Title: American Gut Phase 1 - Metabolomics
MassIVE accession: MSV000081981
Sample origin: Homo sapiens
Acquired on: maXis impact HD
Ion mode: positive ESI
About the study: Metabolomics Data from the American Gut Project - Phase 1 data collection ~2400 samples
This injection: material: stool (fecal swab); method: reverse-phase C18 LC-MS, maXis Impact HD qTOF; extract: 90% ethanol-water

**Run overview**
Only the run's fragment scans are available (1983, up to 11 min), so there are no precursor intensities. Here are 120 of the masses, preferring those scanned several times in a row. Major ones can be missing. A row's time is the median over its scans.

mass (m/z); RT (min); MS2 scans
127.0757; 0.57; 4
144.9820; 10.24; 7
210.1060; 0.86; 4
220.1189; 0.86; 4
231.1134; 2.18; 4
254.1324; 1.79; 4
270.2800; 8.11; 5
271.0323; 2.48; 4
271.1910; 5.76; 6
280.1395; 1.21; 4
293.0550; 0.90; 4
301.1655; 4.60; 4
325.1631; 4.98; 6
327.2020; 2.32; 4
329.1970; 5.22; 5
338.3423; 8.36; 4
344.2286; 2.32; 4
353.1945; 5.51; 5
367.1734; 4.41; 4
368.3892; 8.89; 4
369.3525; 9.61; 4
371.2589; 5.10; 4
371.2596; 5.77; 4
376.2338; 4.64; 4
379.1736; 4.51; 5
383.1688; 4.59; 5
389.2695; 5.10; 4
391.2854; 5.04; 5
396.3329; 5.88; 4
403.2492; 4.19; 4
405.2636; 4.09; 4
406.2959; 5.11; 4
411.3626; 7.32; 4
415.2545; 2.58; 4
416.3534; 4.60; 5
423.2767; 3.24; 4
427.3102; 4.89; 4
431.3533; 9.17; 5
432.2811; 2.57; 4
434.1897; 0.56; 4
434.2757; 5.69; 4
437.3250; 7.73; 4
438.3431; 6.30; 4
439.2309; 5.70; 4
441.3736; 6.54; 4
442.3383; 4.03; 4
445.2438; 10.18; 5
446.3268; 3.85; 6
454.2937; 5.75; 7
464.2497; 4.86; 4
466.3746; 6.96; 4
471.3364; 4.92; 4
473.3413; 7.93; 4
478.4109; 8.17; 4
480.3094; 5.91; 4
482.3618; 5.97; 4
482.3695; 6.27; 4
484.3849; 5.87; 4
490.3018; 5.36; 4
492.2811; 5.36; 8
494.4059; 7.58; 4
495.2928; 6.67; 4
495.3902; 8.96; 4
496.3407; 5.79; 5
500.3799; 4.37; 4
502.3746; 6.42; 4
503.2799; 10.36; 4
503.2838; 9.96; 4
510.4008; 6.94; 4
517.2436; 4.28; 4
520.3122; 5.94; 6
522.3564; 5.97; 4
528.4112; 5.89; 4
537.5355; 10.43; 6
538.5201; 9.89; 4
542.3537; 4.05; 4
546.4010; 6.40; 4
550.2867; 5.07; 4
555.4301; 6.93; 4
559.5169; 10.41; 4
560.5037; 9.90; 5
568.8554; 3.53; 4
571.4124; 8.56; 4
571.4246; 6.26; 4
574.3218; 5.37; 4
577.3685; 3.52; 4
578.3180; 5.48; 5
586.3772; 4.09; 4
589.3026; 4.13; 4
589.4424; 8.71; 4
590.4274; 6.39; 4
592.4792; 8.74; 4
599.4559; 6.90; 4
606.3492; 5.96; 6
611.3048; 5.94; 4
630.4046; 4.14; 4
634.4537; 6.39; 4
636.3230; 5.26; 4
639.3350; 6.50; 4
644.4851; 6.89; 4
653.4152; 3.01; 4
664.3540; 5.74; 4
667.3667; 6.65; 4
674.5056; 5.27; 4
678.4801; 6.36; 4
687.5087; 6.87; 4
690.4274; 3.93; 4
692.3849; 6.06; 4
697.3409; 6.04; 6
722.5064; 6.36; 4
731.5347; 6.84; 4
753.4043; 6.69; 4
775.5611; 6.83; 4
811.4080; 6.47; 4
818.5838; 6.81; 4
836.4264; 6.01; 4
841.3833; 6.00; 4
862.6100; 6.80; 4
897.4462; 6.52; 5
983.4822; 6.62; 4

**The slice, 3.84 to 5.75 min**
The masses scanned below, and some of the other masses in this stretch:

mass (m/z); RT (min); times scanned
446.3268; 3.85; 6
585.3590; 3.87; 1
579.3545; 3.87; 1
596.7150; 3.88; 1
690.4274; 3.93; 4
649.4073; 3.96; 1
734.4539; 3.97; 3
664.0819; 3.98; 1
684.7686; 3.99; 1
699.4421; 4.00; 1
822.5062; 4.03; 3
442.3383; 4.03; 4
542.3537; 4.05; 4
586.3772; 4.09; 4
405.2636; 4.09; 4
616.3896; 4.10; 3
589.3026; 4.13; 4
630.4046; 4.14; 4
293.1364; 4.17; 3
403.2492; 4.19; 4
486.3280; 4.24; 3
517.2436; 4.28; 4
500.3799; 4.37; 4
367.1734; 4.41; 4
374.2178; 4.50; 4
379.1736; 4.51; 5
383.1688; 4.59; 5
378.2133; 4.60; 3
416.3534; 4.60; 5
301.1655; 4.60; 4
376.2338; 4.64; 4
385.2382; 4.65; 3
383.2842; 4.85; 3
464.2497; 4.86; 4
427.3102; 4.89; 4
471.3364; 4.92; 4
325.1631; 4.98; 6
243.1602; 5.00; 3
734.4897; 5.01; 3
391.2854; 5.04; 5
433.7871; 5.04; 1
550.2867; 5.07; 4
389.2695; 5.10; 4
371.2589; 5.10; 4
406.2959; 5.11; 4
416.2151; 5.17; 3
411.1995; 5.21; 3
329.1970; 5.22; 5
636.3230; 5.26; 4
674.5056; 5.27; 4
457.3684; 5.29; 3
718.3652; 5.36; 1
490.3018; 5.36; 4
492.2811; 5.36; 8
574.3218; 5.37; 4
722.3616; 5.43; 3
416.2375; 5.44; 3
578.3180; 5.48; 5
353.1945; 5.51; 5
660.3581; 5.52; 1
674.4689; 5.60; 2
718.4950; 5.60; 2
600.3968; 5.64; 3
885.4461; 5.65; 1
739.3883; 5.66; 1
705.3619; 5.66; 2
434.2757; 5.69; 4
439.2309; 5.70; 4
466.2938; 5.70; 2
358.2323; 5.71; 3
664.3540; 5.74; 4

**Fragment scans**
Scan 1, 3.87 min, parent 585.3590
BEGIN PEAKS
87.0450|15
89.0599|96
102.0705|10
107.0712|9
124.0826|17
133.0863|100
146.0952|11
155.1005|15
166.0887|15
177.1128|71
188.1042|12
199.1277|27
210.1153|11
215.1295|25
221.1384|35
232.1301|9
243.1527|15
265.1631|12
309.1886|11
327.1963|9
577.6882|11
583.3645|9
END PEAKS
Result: Small ions: 89.0599 C4H9O2+. Possible markers: 89.0599 (polyethylene glycol unit).

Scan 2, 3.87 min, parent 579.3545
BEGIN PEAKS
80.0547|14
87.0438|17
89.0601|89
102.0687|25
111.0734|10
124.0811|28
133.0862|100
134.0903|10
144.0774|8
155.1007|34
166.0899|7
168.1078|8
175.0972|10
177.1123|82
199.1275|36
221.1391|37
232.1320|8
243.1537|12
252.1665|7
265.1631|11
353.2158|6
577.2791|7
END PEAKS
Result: Tentative composition C32H51O9+. A better scan would help confirm this.
Assigned peaks:
m/z 87.0438 C4H7O2+
m/z 175.0972 C8H15O4+
m/z 265.1631 C12H25O6+
m/z 353.2158 C16H33O8+

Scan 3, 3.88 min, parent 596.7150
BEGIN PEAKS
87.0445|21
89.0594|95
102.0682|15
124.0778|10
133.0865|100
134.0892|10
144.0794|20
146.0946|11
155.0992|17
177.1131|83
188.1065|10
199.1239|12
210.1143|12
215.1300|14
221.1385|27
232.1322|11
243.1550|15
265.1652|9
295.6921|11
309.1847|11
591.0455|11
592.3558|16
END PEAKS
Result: Small ions: 89.0594 C4H9O2+, 87.0445 C4H7O2+. Possible markers: 89.0594 (polyethylene glycol unit).

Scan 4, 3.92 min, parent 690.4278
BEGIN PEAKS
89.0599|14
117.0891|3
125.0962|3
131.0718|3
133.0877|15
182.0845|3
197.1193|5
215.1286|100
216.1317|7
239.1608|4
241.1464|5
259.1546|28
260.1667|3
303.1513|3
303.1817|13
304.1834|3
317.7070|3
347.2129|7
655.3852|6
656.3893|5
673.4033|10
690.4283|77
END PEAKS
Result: Ion C31H64NO15+, likely [M+NH4]+ of C31H60O15; structure open.
Structure candidates for C31H60O15 [M+NH4]+, most likely first:
O=C(O)CCCCCCCC(=O)OCCOCCOCCOCCOCCOCCOCCOCCOCCOCCOCCO (in silico) 0.19
other 0.81
Assigned peaks:
m/z 89.0599 C4H9O2+
m/z 215.1286 C11H19O4+
m/z 259.1546 C13H23O5+
m/z 303.1817 C18H25NO3+•
m/z 655.3852 C31H59O14+ (H2O + NH3 lost)
m/z 673.4033 C31H61O15+ (NH3 lost)
m/z 690.4283 C31H64NO15+ precursor

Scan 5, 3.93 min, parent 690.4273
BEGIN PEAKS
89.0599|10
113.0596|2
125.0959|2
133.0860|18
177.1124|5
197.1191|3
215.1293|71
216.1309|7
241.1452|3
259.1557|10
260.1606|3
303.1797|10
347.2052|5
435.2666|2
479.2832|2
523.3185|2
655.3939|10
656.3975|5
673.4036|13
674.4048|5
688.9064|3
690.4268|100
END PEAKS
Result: Composition C31H64NO15+; not identified further.
Assigned peaks:
m/z 89.0599 C4H9O2+
m/z 215.1293 C14H17NO+•
m/z 259.1557 C16H21NO2+•
m/z 303.1797 C15H27O6+
m/z 347.2052 C17H31O7+
m/z 690.4268 C31H64NO15+ precursor

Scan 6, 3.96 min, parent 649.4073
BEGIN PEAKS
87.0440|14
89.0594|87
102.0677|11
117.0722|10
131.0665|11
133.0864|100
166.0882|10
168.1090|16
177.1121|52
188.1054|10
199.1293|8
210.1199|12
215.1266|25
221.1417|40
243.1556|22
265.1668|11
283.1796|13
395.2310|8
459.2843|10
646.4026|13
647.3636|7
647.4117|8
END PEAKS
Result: Small ions: 89.0594 C4H9O2+, 87.0440 C4H7O2+. Possible markers: 89.0594 (polyethylene glycol unit).

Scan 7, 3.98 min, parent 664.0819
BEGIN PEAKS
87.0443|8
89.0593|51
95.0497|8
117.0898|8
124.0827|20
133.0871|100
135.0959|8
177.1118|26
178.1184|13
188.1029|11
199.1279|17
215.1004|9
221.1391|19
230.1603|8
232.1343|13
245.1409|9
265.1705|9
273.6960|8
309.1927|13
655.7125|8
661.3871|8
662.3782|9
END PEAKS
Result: Small ions: 95.0497 C6H7O+, 89.0593 C4H9O2+, 87.0443 C4H7O2+. Possible markers: 89.0593 (polyethylene glycol unit).

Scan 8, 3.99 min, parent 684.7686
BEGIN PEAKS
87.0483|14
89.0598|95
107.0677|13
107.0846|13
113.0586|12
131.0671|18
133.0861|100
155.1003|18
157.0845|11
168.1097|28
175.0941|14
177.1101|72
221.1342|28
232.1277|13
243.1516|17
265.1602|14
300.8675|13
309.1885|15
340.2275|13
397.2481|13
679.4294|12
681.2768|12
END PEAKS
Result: Small ions: 107.0846 C8H11+, 89.0598 C4H9O2+. Possible markers: 89.0598 (polyethylene glycol unit).

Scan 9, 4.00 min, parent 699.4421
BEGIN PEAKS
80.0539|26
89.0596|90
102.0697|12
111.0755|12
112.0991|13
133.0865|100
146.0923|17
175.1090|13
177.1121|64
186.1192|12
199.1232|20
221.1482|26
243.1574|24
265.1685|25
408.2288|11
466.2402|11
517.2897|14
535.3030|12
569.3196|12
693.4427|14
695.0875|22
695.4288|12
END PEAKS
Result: Tentative composition C36H63N2O11+. Another ion of the same compound would help confirm this.
Assigned peaks:
m/z 89.0596 C4H9O2+
m/z 199.1232 C13H15N2+
m/z 221.1482 C9H21N2O4+
m/z 243.1574 C13H23O4+
m/z 265.1685 C18H21N2+
m/z 517.2897 C25H43NO10+•
m/z 569.3196 C29H47NO10+•

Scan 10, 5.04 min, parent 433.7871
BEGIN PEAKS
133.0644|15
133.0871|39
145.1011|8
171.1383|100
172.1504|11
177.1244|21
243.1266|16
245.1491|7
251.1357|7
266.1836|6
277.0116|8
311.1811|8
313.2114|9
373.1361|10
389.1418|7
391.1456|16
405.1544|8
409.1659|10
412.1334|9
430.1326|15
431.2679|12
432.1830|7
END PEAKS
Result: Small ions: 171.1383 C10H19O2+, 145.1011 C11H13+.

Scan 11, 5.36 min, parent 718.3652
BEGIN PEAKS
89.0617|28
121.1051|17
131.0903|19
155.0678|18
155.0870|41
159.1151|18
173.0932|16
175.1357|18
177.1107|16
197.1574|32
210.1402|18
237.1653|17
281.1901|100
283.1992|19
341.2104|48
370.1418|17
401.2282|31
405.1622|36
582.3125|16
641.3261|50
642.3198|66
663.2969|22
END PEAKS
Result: Tentative composition C34H56NO15+. Another ion of the same compound would help confirm this.
Assigned peaks:
m/z 175.1357 C12H17N+•
m/z 210.1402 C16H18+•
m/z 281.1901 C20H25O+
m/z 341.2104 C22H29O3+
m/z 370.1418 C24H20NO3+
m/z 405.1622 C17H27NO10+•
m/z 582.3125 C26H48NO13+
m/z 641.3261 C28H51NO15+•
m/z 642.3198 C32H50O13+•

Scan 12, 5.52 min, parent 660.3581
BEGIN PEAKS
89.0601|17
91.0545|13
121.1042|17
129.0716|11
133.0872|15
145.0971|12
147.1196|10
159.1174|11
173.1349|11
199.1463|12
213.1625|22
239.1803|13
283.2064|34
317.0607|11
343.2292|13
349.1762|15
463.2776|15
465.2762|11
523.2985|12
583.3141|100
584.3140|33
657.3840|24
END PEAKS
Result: Tentative composition C32H54NO13+. Another ion of the same compound would help confirm this.

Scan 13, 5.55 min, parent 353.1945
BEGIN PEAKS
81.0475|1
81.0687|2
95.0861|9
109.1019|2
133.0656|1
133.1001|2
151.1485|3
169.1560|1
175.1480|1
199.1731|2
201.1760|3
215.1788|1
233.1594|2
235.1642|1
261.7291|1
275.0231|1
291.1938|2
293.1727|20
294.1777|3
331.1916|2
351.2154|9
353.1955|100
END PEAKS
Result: Precursor loses C2H4O2 to 293.1727. Small ions: 151.1485 C11H19+, 109.1019 C8H13+, 95.0861 C7H11+.

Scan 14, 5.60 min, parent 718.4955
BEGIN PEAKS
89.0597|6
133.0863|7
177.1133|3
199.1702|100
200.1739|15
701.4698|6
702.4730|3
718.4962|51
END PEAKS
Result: Tentative composition C34H72NO14+. Another ion of the same compound would help confirm this.

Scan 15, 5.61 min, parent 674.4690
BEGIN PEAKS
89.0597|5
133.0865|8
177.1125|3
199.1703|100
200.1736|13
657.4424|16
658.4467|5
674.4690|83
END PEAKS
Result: Composition C32H68NO13+; not identified further.

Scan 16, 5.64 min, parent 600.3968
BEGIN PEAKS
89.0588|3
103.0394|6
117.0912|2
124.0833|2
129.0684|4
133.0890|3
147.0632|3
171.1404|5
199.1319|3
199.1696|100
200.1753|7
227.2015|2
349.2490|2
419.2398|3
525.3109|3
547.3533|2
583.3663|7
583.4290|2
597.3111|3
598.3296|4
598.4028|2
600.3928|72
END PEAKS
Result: [M+NH4]+ of C28H54O12, probably CCCCCCCCCC(=O)OCCOCCOCCOCCOCCOCCOCCOCCOCC(=O)O. Likely class: Carboxylic acids and derivatives.
Structure candidates for C28H54O12 [M+NH4]+, most likely first:
CCCCCCCCCC(=O)OCCOCCOCCOCCOCCOCCOCCOCCOCC(=O)O 0.76
other 0.24
Assigned peaks:
m/z 103.0394 C4H7O3+ from *CCOCC(=O)O
m/z 199.1696 C12H23O2+ from *CCOC(=O)CCCCCCCCC
m/z 583.3663 C28H55O12+ (NH3 lost)
m/z 600.3928 C28H58NO12+ precursor

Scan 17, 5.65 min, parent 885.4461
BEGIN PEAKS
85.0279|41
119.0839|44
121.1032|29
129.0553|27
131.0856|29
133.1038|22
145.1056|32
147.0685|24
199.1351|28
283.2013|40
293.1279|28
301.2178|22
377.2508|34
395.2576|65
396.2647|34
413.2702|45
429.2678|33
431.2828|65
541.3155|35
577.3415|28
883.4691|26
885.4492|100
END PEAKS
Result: Small ions: 131.0856 C10H11+, 129.0553 C6H9O3+, 85.0279 C4H5O2+.

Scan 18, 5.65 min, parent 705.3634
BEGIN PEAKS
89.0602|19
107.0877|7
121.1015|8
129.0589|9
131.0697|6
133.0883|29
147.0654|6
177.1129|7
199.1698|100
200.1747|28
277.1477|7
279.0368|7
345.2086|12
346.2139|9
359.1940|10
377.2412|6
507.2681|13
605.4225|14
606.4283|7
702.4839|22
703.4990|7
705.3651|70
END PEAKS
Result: Small ions: 121.1015 C9H13+, 89.0602 C4H9O2+. Possible markers: 89.0602 (polyethylene glycol unit).

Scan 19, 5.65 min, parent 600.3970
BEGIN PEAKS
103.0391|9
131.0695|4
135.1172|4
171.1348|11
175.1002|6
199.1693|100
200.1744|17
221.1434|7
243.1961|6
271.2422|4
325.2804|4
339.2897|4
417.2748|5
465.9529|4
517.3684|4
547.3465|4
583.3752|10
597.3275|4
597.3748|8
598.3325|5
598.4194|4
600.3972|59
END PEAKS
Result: [M+NH4]+ of C28H54O12, probably CCCCCCCCCC(=O)OCCOCCOCCOCCOCCOCCOCCOCCOCC(=O)O. Likely class: Carboxylic acids and derivatives. A better scan would help confirm this.
Structure candidates for C28H54O12 [M+NH4]+, most likely first:
CCCCCCCCCC(=O)OCCOCCOCCOCCOCCOCCOCCOCCOCC(=O)O 0.75
other 0.25
Assigned peaks:
m/z 103.0391 C4H7O3+ from *CCOCC(=O)O
m/z 199.1693 C12H23O2+ from *CCOC(=O)CCCCCCCCC
m/z 243.1961 C14H27O3+ from *CCOCCOC(=O)CCCCCCCCC
m/z 271.2422 C20H31+
m/z 600.3972 C28H58NO12+ precursor

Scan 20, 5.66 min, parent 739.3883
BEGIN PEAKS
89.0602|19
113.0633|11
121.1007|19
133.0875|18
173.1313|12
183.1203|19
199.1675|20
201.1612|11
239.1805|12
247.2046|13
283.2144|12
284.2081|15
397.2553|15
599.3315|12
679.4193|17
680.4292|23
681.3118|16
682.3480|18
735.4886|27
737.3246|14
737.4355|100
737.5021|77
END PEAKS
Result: Small ions: 121.1007 C9H13+, 89.0602 C4H9O2+. Possible markers: 89.0602 (polyethylene glycol unit).

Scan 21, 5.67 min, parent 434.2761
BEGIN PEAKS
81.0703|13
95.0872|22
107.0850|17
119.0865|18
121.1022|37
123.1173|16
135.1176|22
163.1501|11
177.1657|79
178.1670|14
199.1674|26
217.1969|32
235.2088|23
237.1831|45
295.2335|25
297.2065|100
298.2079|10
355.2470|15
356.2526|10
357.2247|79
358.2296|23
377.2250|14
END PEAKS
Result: Composition C21H40NO8+; not identified further. A better scan would help confirm this.

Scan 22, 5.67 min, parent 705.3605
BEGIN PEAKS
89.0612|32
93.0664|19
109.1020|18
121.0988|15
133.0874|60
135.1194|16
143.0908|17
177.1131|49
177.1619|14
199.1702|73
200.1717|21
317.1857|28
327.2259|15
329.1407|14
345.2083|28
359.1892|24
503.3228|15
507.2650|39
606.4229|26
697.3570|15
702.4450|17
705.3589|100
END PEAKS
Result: Small ions: 109.1020 C8H13+.

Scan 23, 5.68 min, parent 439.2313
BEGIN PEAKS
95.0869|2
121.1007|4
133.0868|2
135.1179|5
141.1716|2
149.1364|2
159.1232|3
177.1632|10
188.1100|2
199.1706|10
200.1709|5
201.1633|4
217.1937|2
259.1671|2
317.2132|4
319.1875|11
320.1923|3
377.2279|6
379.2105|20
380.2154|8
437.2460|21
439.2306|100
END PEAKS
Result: Ion C21H36NaO8+, likely [M+Na]+ of C21H36O8; structure open. Likely class: Carboxylic acids and derivatives.
Assigned peaks:
m/z 121.1007 C9H13+
m/z 177.1632 C13H21+
m/z 201.1633 C15H21+
m/z 217.1937 C16H25+
m/z 259.1671 C15H24NaO2+
m/z 319.1875 C17H28NaO4+
m/z 377.2279 C20H34NaO5+ (CH2O3 lost)
m/z 439.2306 C21H36NaO8+ precursor

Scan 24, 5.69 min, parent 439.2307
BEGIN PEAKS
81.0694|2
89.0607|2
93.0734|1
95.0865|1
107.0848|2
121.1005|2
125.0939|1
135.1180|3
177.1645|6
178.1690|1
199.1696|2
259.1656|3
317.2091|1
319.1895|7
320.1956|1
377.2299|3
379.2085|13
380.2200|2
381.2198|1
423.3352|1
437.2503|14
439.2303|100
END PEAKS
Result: Ion C21H36NaO8+, likely [M+Na]+ of C21H36O8; structure open.
Assigned peaks:
m/z 81.0694 C6H9+
m/z 107.0848 C8H11+
m/z 121.1005 C9H13+
m/z 125.0939 C6H14NaO+
m/z 177.1645 C13H21+
m/z 199.1696 C12H23O2+
m/z 259.1656 C15H24NaO2+
m/z 319.1895 C19H27O4+
m/z 377.2299 C20H34NaO5+ (CH2O3 lost)
m/z 379.2085 C19H32NaO6+ (C2H4O2 lost)
m/z 380.2200 C21H32O6+•
m/z 439.2303 C21H36NaO8+ precursor

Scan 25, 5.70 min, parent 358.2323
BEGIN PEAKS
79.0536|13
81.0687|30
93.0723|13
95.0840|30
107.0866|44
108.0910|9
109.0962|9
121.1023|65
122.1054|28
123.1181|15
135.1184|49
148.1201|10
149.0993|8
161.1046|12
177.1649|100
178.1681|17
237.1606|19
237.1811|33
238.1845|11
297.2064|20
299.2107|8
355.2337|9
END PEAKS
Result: Small ions: 79.0536 C6H7+.

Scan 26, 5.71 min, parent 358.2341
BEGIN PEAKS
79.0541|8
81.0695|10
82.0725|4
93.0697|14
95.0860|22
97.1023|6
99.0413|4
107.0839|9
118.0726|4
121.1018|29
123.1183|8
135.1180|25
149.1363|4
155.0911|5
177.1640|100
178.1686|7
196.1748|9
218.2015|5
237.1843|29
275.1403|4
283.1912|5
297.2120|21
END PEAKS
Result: Small ions: 121.1018 C9H13+, 95.0860 C7H11+, 93.0697 C7H9+, 81.0695 C6H9+, 79.0541 C6H7+. Ranked ion formulas (unconfirmed): C17H32N3O5+, score 0.10.

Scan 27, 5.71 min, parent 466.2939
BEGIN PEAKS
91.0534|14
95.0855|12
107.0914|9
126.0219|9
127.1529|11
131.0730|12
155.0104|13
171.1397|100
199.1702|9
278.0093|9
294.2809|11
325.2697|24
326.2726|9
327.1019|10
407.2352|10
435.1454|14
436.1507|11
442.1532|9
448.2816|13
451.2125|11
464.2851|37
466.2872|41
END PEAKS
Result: Composition C22H45NO7P+; not identified further. A better scan would help confirm this.

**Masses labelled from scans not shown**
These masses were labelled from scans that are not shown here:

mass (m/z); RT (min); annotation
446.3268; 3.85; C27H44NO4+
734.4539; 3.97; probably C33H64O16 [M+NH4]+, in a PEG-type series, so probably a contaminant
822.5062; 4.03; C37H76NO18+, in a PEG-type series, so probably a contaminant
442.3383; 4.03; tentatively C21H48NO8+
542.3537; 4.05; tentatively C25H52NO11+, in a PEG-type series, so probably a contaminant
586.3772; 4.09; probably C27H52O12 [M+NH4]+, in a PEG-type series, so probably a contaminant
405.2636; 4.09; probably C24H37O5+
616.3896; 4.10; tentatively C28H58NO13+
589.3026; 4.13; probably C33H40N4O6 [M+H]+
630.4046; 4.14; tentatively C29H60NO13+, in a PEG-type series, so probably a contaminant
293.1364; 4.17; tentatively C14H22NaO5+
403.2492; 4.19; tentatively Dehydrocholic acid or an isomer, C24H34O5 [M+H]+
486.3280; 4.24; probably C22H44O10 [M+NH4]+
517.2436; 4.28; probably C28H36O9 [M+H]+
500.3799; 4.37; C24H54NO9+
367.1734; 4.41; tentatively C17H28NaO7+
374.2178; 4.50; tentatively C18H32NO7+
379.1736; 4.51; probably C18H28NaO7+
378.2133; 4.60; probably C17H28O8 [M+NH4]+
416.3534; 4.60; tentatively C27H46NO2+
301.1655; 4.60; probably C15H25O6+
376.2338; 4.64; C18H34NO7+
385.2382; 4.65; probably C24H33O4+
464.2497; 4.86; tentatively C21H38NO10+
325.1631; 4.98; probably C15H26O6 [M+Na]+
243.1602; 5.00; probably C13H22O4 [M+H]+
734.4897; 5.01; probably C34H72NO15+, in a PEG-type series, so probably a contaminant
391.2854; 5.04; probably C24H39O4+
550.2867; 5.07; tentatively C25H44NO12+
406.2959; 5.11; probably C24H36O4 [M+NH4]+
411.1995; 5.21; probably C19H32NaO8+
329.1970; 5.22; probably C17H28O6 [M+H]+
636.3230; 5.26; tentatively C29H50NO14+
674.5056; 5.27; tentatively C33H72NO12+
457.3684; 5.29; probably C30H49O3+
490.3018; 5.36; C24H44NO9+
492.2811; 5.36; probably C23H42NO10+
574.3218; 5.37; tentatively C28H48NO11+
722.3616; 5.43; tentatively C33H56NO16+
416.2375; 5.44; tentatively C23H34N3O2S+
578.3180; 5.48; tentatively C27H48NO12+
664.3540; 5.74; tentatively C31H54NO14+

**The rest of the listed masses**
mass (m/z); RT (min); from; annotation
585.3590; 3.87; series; likely a PEG-type polymer or detergent, one of a series 44.026 Da apart in neutral mass
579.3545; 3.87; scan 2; tentatively C32H51O9+
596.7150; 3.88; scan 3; no label
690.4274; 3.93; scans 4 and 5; probably C31H60O15 [M+NH4]+, in a PEG-type series, so probably a contaminant
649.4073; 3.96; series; likely a PEG-type polymer or detergent, one of a series 44.026 Da apart in neutral mass
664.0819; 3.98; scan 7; no label
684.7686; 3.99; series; likely a PEG-type polymer or detergent, one of a series 44.026 Da apart in neutral mass
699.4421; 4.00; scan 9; tentatively C36H63N2O11+
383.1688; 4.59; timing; probably [M+Na]+ of the molecule that gives 378.2133 (C17H28O8)
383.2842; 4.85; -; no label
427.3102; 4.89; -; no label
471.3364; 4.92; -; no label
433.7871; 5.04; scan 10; no label
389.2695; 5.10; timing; probably [M+H]+ of the molecule that gives 406.2959 (C24H36O4)
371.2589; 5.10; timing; probably [M+H-H2O]+ of the molecule that gives 406.2959 (C24H36O4)
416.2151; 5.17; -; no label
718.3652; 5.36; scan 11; tentatively C34H56NO15+
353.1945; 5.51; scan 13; no label
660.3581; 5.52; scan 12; tentatively C32H54NO13+
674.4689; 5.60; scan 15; probably C32H68NO13+
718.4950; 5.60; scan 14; tentatively C34H72NO14+
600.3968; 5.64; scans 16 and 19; likely CCCCCCCCCC(=O)OCCOCCOCCOCCOCCOCCOCCOCCOCC(=O)O, C28H54O12 [M+NH4]+, usually a lab contaminant
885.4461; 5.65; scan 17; no label
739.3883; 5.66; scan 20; no label
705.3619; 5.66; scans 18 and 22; no label
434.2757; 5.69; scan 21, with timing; probably [M+NH4]+ of the molecule that gives 439.2309 (C21H36O8)
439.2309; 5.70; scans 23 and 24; probably C21H36O8 [M+Na]+
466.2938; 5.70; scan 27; probably C22H45NO7P+
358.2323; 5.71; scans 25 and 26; no label

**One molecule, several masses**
- At 4.60 min, 2 masses probably come from one molecule, C17H28O8: 378.2133 [M+NH4]+ and 383.1688 [M+Na]+.
- At 5.11 min, 3 masses probably come from one molecule, C24H36O4: 406.2959 [M+NH4]+, 389.2695 [M+H]+ and 371.2589 [M+H-H2O]+.
- At 5.70 min, 2 masses probably come from one molecule, C21H36O8: 439.2309 [M+Na]+ and 434.2757 [M+NH4]+.